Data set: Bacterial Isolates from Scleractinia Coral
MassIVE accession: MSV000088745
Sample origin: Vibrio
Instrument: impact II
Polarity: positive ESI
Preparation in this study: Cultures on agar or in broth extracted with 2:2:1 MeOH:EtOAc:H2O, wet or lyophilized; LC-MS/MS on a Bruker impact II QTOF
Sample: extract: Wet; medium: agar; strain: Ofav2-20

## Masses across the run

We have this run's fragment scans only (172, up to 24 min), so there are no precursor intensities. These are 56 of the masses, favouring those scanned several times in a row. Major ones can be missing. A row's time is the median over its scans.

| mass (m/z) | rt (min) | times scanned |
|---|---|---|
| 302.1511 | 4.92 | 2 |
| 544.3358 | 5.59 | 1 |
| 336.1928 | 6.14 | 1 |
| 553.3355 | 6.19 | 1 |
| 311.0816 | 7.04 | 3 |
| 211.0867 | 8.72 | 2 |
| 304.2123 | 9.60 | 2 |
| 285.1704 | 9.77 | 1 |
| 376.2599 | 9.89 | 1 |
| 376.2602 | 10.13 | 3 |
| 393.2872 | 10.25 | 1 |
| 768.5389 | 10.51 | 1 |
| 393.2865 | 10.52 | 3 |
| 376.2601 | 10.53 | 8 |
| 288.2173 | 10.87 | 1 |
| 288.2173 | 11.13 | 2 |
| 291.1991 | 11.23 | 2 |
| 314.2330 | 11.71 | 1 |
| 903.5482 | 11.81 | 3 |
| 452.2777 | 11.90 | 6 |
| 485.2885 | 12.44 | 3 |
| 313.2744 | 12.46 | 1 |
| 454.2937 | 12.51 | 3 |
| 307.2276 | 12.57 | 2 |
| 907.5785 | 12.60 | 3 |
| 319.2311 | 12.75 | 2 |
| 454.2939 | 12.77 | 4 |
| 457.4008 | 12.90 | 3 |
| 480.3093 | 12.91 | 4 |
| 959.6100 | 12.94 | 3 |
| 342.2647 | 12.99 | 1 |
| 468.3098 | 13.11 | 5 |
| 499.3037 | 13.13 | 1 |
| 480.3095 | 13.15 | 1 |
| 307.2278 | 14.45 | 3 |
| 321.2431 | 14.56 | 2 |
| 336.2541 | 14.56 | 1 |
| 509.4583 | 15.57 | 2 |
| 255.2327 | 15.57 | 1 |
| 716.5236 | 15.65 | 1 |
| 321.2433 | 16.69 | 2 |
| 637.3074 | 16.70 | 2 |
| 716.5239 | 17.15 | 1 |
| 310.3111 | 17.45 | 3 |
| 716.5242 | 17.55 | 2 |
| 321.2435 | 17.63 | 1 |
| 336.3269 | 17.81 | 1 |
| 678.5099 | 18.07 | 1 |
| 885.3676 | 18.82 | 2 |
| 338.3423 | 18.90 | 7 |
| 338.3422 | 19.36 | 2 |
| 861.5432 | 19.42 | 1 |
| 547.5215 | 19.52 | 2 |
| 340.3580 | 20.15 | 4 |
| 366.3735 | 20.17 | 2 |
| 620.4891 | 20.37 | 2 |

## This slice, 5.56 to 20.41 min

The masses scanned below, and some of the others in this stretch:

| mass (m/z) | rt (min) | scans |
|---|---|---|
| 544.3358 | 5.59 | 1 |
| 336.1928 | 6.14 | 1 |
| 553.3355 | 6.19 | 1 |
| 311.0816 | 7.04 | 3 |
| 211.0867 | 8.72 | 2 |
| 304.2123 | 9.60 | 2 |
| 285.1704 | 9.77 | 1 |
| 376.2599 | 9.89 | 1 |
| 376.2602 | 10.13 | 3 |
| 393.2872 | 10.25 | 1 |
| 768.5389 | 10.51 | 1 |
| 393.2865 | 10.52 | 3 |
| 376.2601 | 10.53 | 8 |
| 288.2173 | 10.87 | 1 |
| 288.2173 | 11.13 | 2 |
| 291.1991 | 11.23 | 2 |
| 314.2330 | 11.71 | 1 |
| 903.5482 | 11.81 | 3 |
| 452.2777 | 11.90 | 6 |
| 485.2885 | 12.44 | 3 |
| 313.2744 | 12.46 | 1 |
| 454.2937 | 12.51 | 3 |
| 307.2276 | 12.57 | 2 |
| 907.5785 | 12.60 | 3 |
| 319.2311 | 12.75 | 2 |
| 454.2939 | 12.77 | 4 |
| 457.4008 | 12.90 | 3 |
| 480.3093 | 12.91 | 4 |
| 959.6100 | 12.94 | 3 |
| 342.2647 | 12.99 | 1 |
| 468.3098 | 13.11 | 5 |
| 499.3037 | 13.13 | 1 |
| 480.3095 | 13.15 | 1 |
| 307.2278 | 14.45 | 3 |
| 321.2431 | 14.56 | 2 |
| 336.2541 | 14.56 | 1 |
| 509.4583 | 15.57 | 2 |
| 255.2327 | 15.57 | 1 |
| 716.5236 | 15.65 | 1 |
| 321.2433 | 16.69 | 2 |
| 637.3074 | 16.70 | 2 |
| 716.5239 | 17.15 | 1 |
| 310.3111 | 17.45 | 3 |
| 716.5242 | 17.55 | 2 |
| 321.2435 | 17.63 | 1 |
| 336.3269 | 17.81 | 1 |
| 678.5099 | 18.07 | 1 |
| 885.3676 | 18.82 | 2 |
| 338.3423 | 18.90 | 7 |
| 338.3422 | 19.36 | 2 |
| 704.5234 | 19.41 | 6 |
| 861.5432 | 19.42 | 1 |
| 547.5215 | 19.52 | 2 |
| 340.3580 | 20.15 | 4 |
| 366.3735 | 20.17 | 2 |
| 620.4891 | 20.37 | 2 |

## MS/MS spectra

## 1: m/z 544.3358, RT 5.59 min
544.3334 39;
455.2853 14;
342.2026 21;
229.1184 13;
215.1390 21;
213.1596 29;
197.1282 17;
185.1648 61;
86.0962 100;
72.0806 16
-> Tentative composition C25H46N5O8+. Estimated probability 0.56.
Annotated peaks:
  544.3334: C25H46N5O8+ precursor
  455.2853: C22H39N4O6+ (loss of C3H7NO2)
  342.2026: C16H28N3O5+
  229.1184: C10H17N2O4+
  215.1390: C10H19N2O3+
  213.1596: C11H21N2O2+
  197.1282: C10H17N2O2+
  185.1648: C10H21N2O+
  86.0962: C5H12N+
  72.0806: C4H10N+
Ranked candidates for C25H45N5O8 [M+H]+:
  CCC(C)C(N)C(=O)NC(CCC(=O)O)C(=O)NC(C(=O)NC(C(=O)NC(C)C(=O)O)C(C)CC)C(C)C (27%)
  CCC(C)C(NC(=O)C(C)NC(=O)C(NC(=O)C(N)C(C)C)C(C)CC)C(=O)NC(CCC(=O)O)C(=O)O (5%)
  none of these (68%)

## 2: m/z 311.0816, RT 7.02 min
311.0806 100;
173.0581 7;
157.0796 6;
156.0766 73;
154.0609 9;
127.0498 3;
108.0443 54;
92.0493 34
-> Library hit: Sulfadimethoxine; C12H14N4O4S; [M+H]+; COc1cc(NS(=O)(=O)c2ccc(N)cc2)nc(OC)n1.
Annotated peaks:
  311.0806: C12H15N4O4S+ precursor
  156.0766: C6H10N3O2+ (*Nc1cc(OC)nc(OC)n1)
  154.0609: C6H8N3O2+ (*Nc1cc(OC)nc(OC)n1)
  127.0498: C5H7N2O2+
  108.0443: C6H6NO+
  92.0493: C6H6N+ (*c1ccc(N)cc1)

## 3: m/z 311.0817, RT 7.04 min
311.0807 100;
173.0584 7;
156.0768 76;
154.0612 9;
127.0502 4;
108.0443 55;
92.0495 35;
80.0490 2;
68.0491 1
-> Putatively Sulfadimethoxine (C12H14N4O4S, [M+H]+): COc1cc(NS(=O)(=O)c2ccc(N)cc2)nc(OC)n1.
Annotated peaks:
  311.0807: C12H15N4O4S+ precursor
  156.0768: C6H10N3O2+ (*Nc1cc(OC)nc(OC)n1)
  154.0612: C6H8N3O2+ (*Nc1cc(OC)nc(OC)n1)
  127.0502: C5H7N2O2+
  108.0443: C6H6NO+
  92.0495: C6H6N+ (*c1ccc(N)cc1)
  68.0491: C4H6N+

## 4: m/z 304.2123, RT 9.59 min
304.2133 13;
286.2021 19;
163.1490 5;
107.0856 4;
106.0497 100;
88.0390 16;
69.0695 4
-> Ion C15H30NO5+, likely [M+H]+ of C15H29NO5; structure open. Estimated probability 0.99.
Annotated peaks:
  304.2133: C15H30NO5+ precursor
  286.2021: C15H28NO4+ (loss of H2O)
  163.1490: C12H19+
  106.0497: C3H8NO3+
  88.0390: C3H6NO2+

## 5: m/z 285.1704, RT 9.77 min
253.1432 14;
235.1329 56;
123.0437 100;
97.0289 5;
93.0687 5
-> Tentative composition C15H25O5+. Estimated probability 0.55.
Annotated peaks:
  253.1432: C14H21O4+ (loss of CH4O)
  235.1329: C14H19O3+
  123.0437: C7H7O2+
  97.0289: C5H5O2+
Ranked candidates for C15H24O5 [M+H]+:
  CC(C)CC(=O)OC1C(=O)C(CO)=CC(O)C1C(C)C (24%)
  none of these (76%)

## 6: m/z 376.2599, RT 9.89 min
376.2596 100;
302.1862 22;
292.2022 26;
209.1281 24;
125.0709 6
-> Ion C21H34N3O3+, likely [M+H]+ of C21H33N3O3; structure open. Estimated probability 0.91. Likely class: Benzene and substituted derivatives.
Annotated peaks:
  376.2596: C21H34N3O3+ precursor
  302.1862: C17H24N3O2+ (loss of C4H10O)
  292.2022: C16H26N3O2+ (loss of C5H8O)
  209.1281: C11H17N2O2+
  125.0709: C6H9N2O+
Ranked candidates for C21H33N3O3 [M+H]+:
  CC(C)(C)C(=O)Nc1cc(NC(=O)C(C)(C)C)cc(NC(=O)C(C)(C)C)c1 (56%)
  none of these (44%)

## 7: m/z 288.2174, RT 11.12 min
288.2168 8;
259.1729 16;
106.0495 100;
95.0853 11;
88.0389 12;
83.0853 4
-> Ion formula C15H30NO4+; adduct and structure open. Estimated probability 0.98.
Annotated peaks:
  288.2168: C15H30NO4+ precursor
  106.0495: C3H8NO3+
  95.0853: C7H11+
  88.0389: C3H6NO2+
  83.0853: C6H11+

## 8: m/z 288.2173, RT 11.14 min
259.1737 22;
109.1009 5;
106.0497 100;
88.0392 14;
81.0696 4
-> Ion formula C15H30NO4+; adduct and structure open. Estimated probability 0.98.
Annotated peaks:
  109.1009: C8H13+
  106.0497: C3H8NO3+
  88.0392: C3H6NO2+
  81.0696: C6H9+

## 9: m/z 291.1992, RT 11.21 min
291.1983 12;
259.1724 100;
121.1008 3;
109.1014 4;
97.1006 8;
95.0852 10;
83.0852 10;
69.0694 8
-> Losses from the precursor: CH4O to 259.1724. Candidate ion formulas, none certain: C15H31O3S+, score 0.73. If right, neutral C15H30O3S, [M+H]+. Assuming C15H31O3S+: peaks explained: 259.1724 C14H27O2S+, 109.1014 C8H13+, 97.1006 C7H13+, 95.0852 C7H11+, 83.0852 C6H11+, 69.0694 C5H9+.

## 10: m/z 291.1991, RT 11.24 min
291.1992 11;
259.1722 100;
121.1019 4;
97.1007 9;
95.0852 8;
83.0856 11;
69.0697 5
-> Losses from the precursor: CH4O to 259.1722. Candidate ion formulas, none certain: C15H31O3S+, score 0.74. If right, neutral C15H30O3S, [M+H]+. Assuming C15H31O3S+: assigned ions: 259.1722 C14H27O2S+, 97.1007 C7H13+, 95.0852 C7H11+, 83.0856 C6H11+, 69.0697 C5H9+.

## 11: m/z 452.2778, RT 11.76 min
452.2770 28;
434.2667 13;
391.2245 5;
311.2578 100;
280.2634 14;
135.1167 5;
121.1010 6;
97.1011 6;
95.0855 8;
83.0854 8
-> Lipid: LPE 16:1 (C21H42NO7P, [M+H]+).
Annotated peaks:
  452.2770: C21H43NO7P+ precursor
  434.2667: C21H41NO6P+ (loss of H2O)
  391.2245: C19H36O6P+ (loss of C2H7NO)
  311.2578: C19H35O3+
  280.2634: C18H34NO+
  135.1167: C10H15+
  121.1010: C9H13+
  97.1011: C7H13+
  95.0855: C7H11+
  83.0854: C6H11+

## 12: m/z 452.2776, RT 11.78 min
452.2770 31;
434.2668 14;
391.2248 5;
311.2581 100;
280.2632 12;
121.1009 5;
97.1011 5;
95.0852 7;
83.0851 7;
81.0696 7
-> lysophosphatidylethanolamine; LPE 16:1; C21H42NO7P; [M+H]+.
Annotated peaks:
  452.2770: C21H43NO7P+ precursor
  434.2668: C21H41NO6P+ (loss of H2O)
  391.2248: C19H36O6P+ (loss of C2H7NO)
  311.2581: C19H35O3+
  280.2632: C18H34NO+
  121.1009: C9H13+
  97.1011: C7H13+
  95.0852: C7H11+
  83.0851: C6H11+
  81.0696: C6H9+

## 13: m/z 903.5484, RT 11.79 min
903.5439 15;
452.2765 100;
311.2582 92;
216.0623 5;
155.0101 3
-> Tentative composition C42H85N2O14P2+. Estimated probability 0.82. Likely class: Glycerophospholipids.
Annotated peaks:
  903.5439: C42H85N2O14P2+ precursor
  311.2582: C19H35O3+
  216.0623: C5H15NO6P+

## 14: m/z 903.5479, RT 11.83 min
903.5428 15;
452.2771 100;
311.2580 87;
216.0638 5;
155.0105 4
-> Tentative composition C42H85N2O14P2+. Estimated probability 0.82.
Annotated peaks:
  903.5428: C42H85N2O14P2+ precursor
  311.2580: C19H35O3+
  216.0638: C5H15NO6P+

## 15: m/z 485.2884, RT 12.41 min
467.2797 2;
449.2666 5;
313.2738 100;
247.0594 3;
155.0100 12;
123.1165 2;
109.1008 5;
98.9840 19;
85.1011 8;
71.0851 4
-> Tentatively the lipid LPG 16:0 (C22H45O9P, [M+H]+). Estimated probability 0.69.
Annotated peaks:
  449.2666: C22H42O7P+ (loss of 2 H2O)
  313.2738: C19H37O3+
  155.0100: C3H8O5P+
  109.1008: C8H13+
  98.9840: H4O4P+
  85.1011: C6H13+
  71.0851: C5H11+

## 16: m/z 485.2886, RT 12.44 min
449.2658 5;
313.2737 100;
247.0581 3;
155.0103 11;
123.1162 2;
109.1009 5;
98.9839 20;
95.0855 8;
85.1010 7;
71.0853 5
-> Tentatively the lipid LPG 16:0 (C22H45O9P, [M+H]+). Estimated probability 0.70.
Annotated peaks:
  449.2658: C22H42O7P+ (loss of 2 H2O)
  313.2737: C19H37O3+
  155.0103: C3H8O5P+
  109.1009: C8H13+
  98.9839: H4O4P+
  95.0855: C7H11+
  85.1010: C6H13+
  71.0853: C5H11+

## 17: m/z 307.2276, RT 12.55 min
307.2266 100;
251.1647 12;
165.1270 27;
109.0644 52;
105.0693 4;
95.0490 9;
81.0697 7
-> Ion C19H31O3+, likely [M+H]+ of C19H30O3; structure open. Estimated probability 0.75.
Annotated peaks:
  307.2266: C19H31O3+ precursor
  251.1647: C15H23O3+ (loss of C4H8)
  165.1270: C11H17O+
  109.0644: C7H9O+
  105.0693: C8H9+
  95.0490: C6H7O+
  81.0697: C6H9+
Ranked candidates for C19H30O3 [M+H]+:
  9-(3-methyl-5-pentylfuran-2-yl)non-8-enoic acid, CCCCCc1cc(C)c(C=CCCCCCCC(=O)O)o1 (20%)
  none of these (80%)

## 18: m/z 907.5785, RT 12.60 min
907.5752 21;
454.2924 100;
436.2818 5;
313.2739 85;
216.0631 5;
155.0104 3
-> Tentative composition C42H89N2O14P2+. Estimated probability 0.84.
Annotated peaks:
  907.5752: C42H89N2O14P2+ precursor
  313.2739: C19H37O3+
  216.0631: C5H15NO6P+

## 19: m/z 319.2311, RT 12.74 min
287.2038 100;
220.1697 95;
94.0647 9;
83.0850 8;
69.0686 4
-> Losses from the precursor: CH4O to 287.2038. By mass alone: 94.0647 C6H8N+, 83.0850 C6H11+.

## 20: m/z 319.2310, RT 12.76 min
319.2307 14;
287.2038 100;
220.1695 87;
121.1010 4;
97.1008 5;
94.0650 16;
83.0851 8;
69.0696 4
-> Losses from the precursor: CH4O to 287.2038. By mass alone: 97.1008 C7H13+, 94.0650 C6H8N+, 83.0851 C6H11+.

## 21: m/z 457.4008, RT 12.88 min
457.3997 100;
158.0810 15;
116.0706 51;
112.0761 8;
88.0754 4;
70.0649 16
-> By mass alone: 116.0706 C5H10NO2+, 112.0761 C6H10NO+, 88.0754 C4H10NO+, 70.0649 C4H8N+. Candidate ion formulas, none certain: C26H53N2O4+, score 0.49.

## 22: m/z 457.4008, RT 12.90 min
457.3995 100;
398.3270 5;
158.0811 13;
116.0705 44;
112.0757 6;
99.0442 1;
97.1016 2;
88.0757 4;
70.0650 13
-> Losses from the precursor: C3H9N to 398.3270. Candidate ion formulas, none certain: C26H53N2O4+, score 0.50. If right, neutral C26H52N2O4, [M+H]+. Assuming C26H53N2O4+: assigned product ions: 398.3270 C23H44NO4+, 158.0811 C7H12NO3+, 116.0705 C5H10NO2+, 112.0757 C6H10NO+, 97.1016 C7H13+, 88.0757 C4H10NO+, 70.0650 C4H8N+.

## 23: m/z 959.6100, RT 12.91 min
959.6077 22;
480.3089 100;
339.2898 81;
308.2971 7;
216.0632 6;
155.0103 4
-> Tentative composition C46H93N2O14P2+. Estimated probability 0.77.
Annotated peaks:
  959.6077: C46H93N2O14P2+ precursor
  339.2898: C21H39O3+
  216.0632: C5H15NO6P+

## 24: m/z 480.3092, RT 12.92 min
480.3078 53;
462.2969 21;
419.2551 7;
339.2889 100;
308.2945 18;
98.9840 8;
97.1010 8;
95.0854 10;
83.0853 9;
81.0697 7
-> Level 3: LPE 18:1 | C23H46NO7P | [M+H]+.
Annotated peaks:
  480.3078: C23H47NO7P+ precursor
  462.2969: C23H45NO6P+ (loss of H2O)
  419.2551: C21H40O6P+ (loss of C2H7NO)
  339.2889: C21H39O3+
  308.2945: C20H38NO+
  98.9840: H4O4P+
  97.1010: C7H13+
  95.0854: C7H11+
  83.0853: C6H11+
  81.0697: C6H9+

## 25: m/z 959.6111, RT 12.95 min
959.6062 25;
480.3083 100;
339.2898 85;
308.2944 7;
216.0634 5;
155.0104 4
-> Appears at about the same time as scan 24, and the two masses fit one molecule, C23H46NO7P, as [M+H]+ there and [2M+H]+ here. The ion is then C46H93N2O14P2+.
Annotated peaks:
  959.6062: C46H93N2O14P2+ precursor
  339.2898: C21H39O3+
  308.2944: C20H38NO+
  216.0634: C5H15NO6P+

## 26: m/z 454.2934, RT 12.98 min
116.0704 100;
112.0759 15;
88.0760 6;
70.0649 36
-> Probably LPE 16:0, C21H44NO7P, as [M+H]+. This scan alone may not settle the call. Estimated probability 0.82.
Annotated peaks:
  116.0704: C5H10NO2+
  112.0759: C6H10NO+
  88.0760: C4H10NO+
  70.0649: C4H8N+

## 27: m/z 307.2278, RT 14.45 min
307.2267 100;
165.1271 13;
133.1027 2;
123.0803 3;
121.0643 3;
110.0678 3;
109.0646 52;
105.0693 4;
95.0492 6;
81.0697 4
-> Ion C19H31O3+, likely [M+H]+ of C19H30O3; structure open. Estimated probability 0.75.
Annotated peaks:
  307.2267: C19H31O3+ precursor
  165.1271: C11H17O+
  123.0803: C8H11O+
  121.0643: C8H9O+
  109.0646: C7H9O+
  105.0693: C8H9+
  95.0492: C6H7O+
  81.0697: C6H9+
Ranked candidates for C19H30O3 [M+H]+:
  9-(3-methyl-5-pentylfuran-2-yl)non-8-enoic acid, CCCCCc1cc(C)c(C=CCCCCCCC(=O)O)o1 (20%)
  none of these (80%)

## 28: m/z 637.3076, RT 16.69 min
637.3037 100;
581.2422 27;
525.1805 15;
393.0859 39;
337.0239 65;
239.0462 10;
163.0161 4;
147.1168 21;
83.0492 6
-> [M+H]+ of C33H50O8P2; best candidate, uncertain: CC(C)(C)c1ccc(OP2(=O)OCC3(CO2)COP(=O)(Oc2ccc(C(C)(C)C)cc2C(C)(C)C)OC3)c(C(C)(C)C)c1. Estimated probability 0.64.
Annotated peaks:
  637.3037: C33H51O8P2+ precursor
  581.2422: C29H43O8P2+ (loss of C4H8)
  525.1805: C25H35O8P2+
  393.0859: C15H23O8P2+
  239.0462: C11H12O4P+
  163.0161: C5H8O4P+
  147.1168: C11H15+
  83.0492: C5H7O+
Ranked candidates for C33H50O8P2 [M+H]+:
  CC(C)(C)c1ccc(OP2(=O)OCC3(CO2)COP(=O)(Oc2ccc(C(C)(C)C)cc2C(C)(C)C)OC3)c(C(C)(C)C)c1 (64%)
  none of these (36%)

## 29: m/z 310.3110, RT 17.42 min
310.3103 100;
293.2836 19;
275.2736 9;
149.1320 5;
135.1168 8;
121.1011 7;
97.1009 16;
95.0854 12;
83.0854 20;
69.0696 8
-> Tentatively the lipid FA 20:1 amide (C20H39NO, [M+H]+). Estimated probability 0.51.
Annotated peaks:
  310.3103: C20H40NO+ precursor
  293.2836: C20H37O+ (loss of NH3)
  275.2736: C20H35+ (loss of H2O + NH3)
  149.1320: C11H17+
  135.1168: C10H15+
  121.1011: C9H13+
  97.1009: C7H13+
  95.0854: C7H11+
  83.0854: C6H11+
  69.0696: C5H9+

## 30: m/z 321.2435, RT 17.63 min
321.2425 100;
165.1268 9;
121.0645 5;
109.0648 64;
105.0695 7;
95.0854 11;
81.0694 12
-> Ion C20H33O3+, likely [M+H]+ of C20H32O3; structure open. Estimated probability 0.82.
Annotated peaks:
  321.2425: C20H33O3+ precursor
  165.1268: C11H17O+
  121.0645: C8H9O+
  109.0648: C7H9O+
  105.0695: C8H9+
  95.0854: C7H11+
  81.0694: C6H9+

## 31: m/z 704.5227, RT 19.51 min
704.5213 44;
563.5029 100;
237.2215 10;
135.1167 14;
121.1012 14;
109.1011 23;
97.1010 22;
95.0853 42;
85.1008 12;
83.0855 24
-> phosphatidylethanolamine; PE 33:1; C38H74NO8P; [M+H]+. Sum composition; the individual chains are not resolved.
Annotated peaks:
  704.5213: C38H75NO8P+ precursor
  563.5029: C36H67O4+
  237.2215: C16H29O+
  135.1167: C10H15+
  121.1012: C9H13+
  109.1011: C8H13+
  97.1010: C7H13+
  95.0853: C7H11+
  85.1008: C6H13+
  83.0855: C6H11+

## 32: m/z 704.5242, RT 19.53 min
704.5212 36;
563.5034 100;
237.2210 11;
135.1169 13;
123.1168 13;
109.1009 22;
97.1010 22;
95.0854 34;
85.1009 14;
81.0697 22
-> phosphatidylethanolamine; PE 33:1; C38H74NO8P; [M+H]+.
Annotated peaks:
  704.5212: C38H75NO8P+ precursor
  563.5034: C36H67O4+
  237.2210: C16H29O+
  135.1169: C10H15+
  123.1168: C9H15+
  109.1009: C8H13+
  97.1010: C7H13+
  95.0854: C7H11+
  85.1009: C6H13+
  81.0697: C6H9+

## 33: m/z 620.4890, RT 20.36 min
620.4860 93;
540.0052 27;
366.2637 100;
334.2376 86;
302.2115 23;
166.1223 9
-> Candidate ion formulas, none certain: C37H66NO6+, score 0.42.

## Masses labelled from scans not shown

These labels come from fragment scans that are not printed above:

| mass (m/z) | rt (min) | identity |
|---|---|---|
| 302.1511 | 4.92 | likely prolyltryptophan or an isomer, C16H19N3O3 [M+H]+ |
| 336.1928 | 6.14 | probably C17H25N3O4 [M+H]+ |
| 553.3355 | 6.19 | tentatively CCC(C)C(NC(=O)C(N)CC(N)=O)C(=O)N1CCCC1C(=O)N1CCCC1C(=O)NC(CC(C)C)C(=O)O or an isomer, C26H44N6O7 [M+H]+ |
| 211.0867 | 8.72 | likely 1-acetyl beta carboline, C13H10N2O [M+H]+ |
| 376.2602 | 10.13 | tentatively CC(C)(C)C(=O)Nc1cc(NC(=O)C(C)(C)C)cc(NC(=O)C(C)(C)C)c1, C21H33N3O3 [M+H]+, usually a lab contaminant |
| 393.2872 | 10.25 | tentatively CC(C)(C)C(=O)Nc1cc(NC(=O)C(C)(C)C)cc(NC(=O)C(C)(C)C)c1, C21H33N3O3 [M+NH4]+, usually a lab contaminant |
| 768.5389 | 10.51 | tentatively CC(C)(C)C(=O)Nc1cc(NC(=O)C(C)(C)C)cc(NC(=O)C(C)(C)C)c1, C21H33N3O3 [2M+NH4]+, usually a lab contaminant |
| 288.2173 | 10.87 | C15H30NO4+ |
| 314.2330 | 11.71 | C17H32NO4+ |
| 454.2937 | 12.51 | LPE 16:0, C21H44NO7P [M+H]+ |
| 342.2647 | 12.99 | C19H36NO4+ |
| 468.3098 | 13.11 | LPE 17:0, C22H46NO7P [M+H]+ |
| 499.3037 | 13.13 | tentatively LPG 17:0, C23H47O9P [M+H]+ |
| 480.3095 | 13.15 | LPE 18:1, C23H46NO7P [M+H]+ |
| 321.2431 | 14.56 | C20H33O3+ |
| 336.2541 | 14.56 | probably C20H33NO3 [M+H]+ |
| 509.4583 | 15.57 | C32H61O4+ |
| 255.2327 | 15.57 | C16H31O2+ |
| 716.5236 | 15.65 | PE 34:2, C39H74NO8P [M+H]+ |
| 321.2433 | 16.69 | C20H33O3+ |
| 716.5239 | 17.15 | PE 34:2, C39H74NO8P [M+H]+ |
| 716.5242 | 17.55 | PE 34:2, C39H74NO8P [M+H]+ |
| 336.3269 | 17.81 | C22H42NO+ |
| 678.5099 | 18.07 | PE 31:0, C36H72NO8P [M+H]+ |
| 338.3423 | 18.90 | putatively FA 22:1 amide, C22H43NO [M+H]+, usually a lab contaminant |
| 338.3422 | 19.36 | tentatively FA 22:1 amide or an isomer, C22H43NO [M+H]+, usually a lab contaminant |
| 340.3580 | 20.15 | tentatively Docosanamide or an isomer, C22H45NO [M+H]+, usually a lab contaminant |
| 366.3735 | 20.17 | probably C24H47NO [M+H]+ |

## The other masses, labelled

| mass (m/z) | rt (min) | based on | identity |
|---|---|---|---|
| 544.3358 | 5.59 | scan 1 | tentatively C25H46N5O8+ |
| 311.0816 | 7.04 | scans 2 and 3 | putatively Sulfadimethoxine, C12H14N4O4S [M+H]+, often an added standard |
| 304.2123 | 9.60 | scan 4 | probably C15H29NO5 [M+H]+ |
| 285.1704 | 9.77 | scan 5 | tentatively C15H25O5+ |
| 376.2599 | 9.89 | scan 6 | probably C21H33N3O3 [M+H]+ |
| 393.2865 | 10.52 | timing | probably [M+NH4]+ of the molecule that gives 768.5389 (C21H33N3O3), usually a lab contaminant |
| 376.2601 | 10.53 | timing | probably [M+H]+ of the molecule that gives 768.5389 (C21H33N3O3), usually a lab contaminant |
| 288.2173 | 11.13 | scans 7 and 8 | C15H30NO4+ |
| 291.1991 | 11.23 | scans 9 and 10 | no label |
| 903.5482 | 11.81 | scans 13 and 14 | tentatively C42H85N2O14P2+ |
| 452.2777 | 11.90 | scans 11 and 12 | LPE 16:1, C21H42NO7P [M+H]+ |
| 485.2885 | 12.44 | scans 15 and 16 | tentatively LPG 16:0, C22H45O9P [M+H]+ |
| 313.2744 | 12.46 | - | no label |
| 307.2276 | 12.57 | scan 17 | probably C19H30O3 [M+H]+ |
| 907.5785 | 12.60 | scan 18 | tentatively C42H89N2O14P2+ |
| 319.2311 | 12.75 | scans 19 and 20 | no label |
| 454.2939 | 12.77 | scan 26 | likely LPE 16:0, C21H44NO7P [M+H]+ |
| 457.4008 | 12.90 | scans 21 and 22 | no label |
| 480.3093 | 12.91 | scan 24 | LPE 18:1, C23H46NO7P [M+H]+ |
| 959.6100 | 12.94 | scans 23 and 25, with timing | probably [2M+H]+ of the molecule that gives 480.3093 (LPE 18:1) |
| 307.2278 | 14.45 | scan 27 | probably C19H30O3 [M+H]+ |
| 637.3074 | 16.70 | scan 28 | tentatively CC(C)(C)c1ccc(OP2(=O)OCC3(CO2)COP(=O)(Oc2ccc(C(C)(C)C)cc2C(C)(C)C)OC3)c(C(C)(C)C)c1, C33H50O8P2 [M+H]+, usually a lab contaminant |
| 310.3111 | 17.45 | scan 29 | tentatively FA 20:1 amide, C20H39NO [M+H]+ |
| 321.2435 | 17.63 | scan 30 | probably C20H32O3 [M+H]+ |
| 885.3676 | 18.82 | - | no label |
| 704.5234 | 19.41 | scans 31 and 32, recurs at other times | PE 33:1, C38H74NO8P [M+H]+ (perhaps background, or a peak's tail) |
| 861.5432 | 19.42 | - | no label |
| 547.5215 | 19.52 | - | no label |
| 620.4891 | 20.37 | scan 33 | no label |

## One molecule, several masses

- At 10.51 min, 3 masses probably come from one molecule, tentatively CC(C)(C)C(=O)Nc1cc(NC(=O)C(C)(C)C)cc(NC(=O)C(C)(C)C)c1 (C21H33N3O3), usually a lab contaminant: 768.5389 [2M+NH4]+, 376.2601 [M+H]+ and 393.2865 [M+NH4]+.
- At 12.91 min, 2 masses probably come from one molecule, LPE 18:1 (C23H46NO7P): 480.3093 [M+H]+ and 959.6100 [2M+H]+.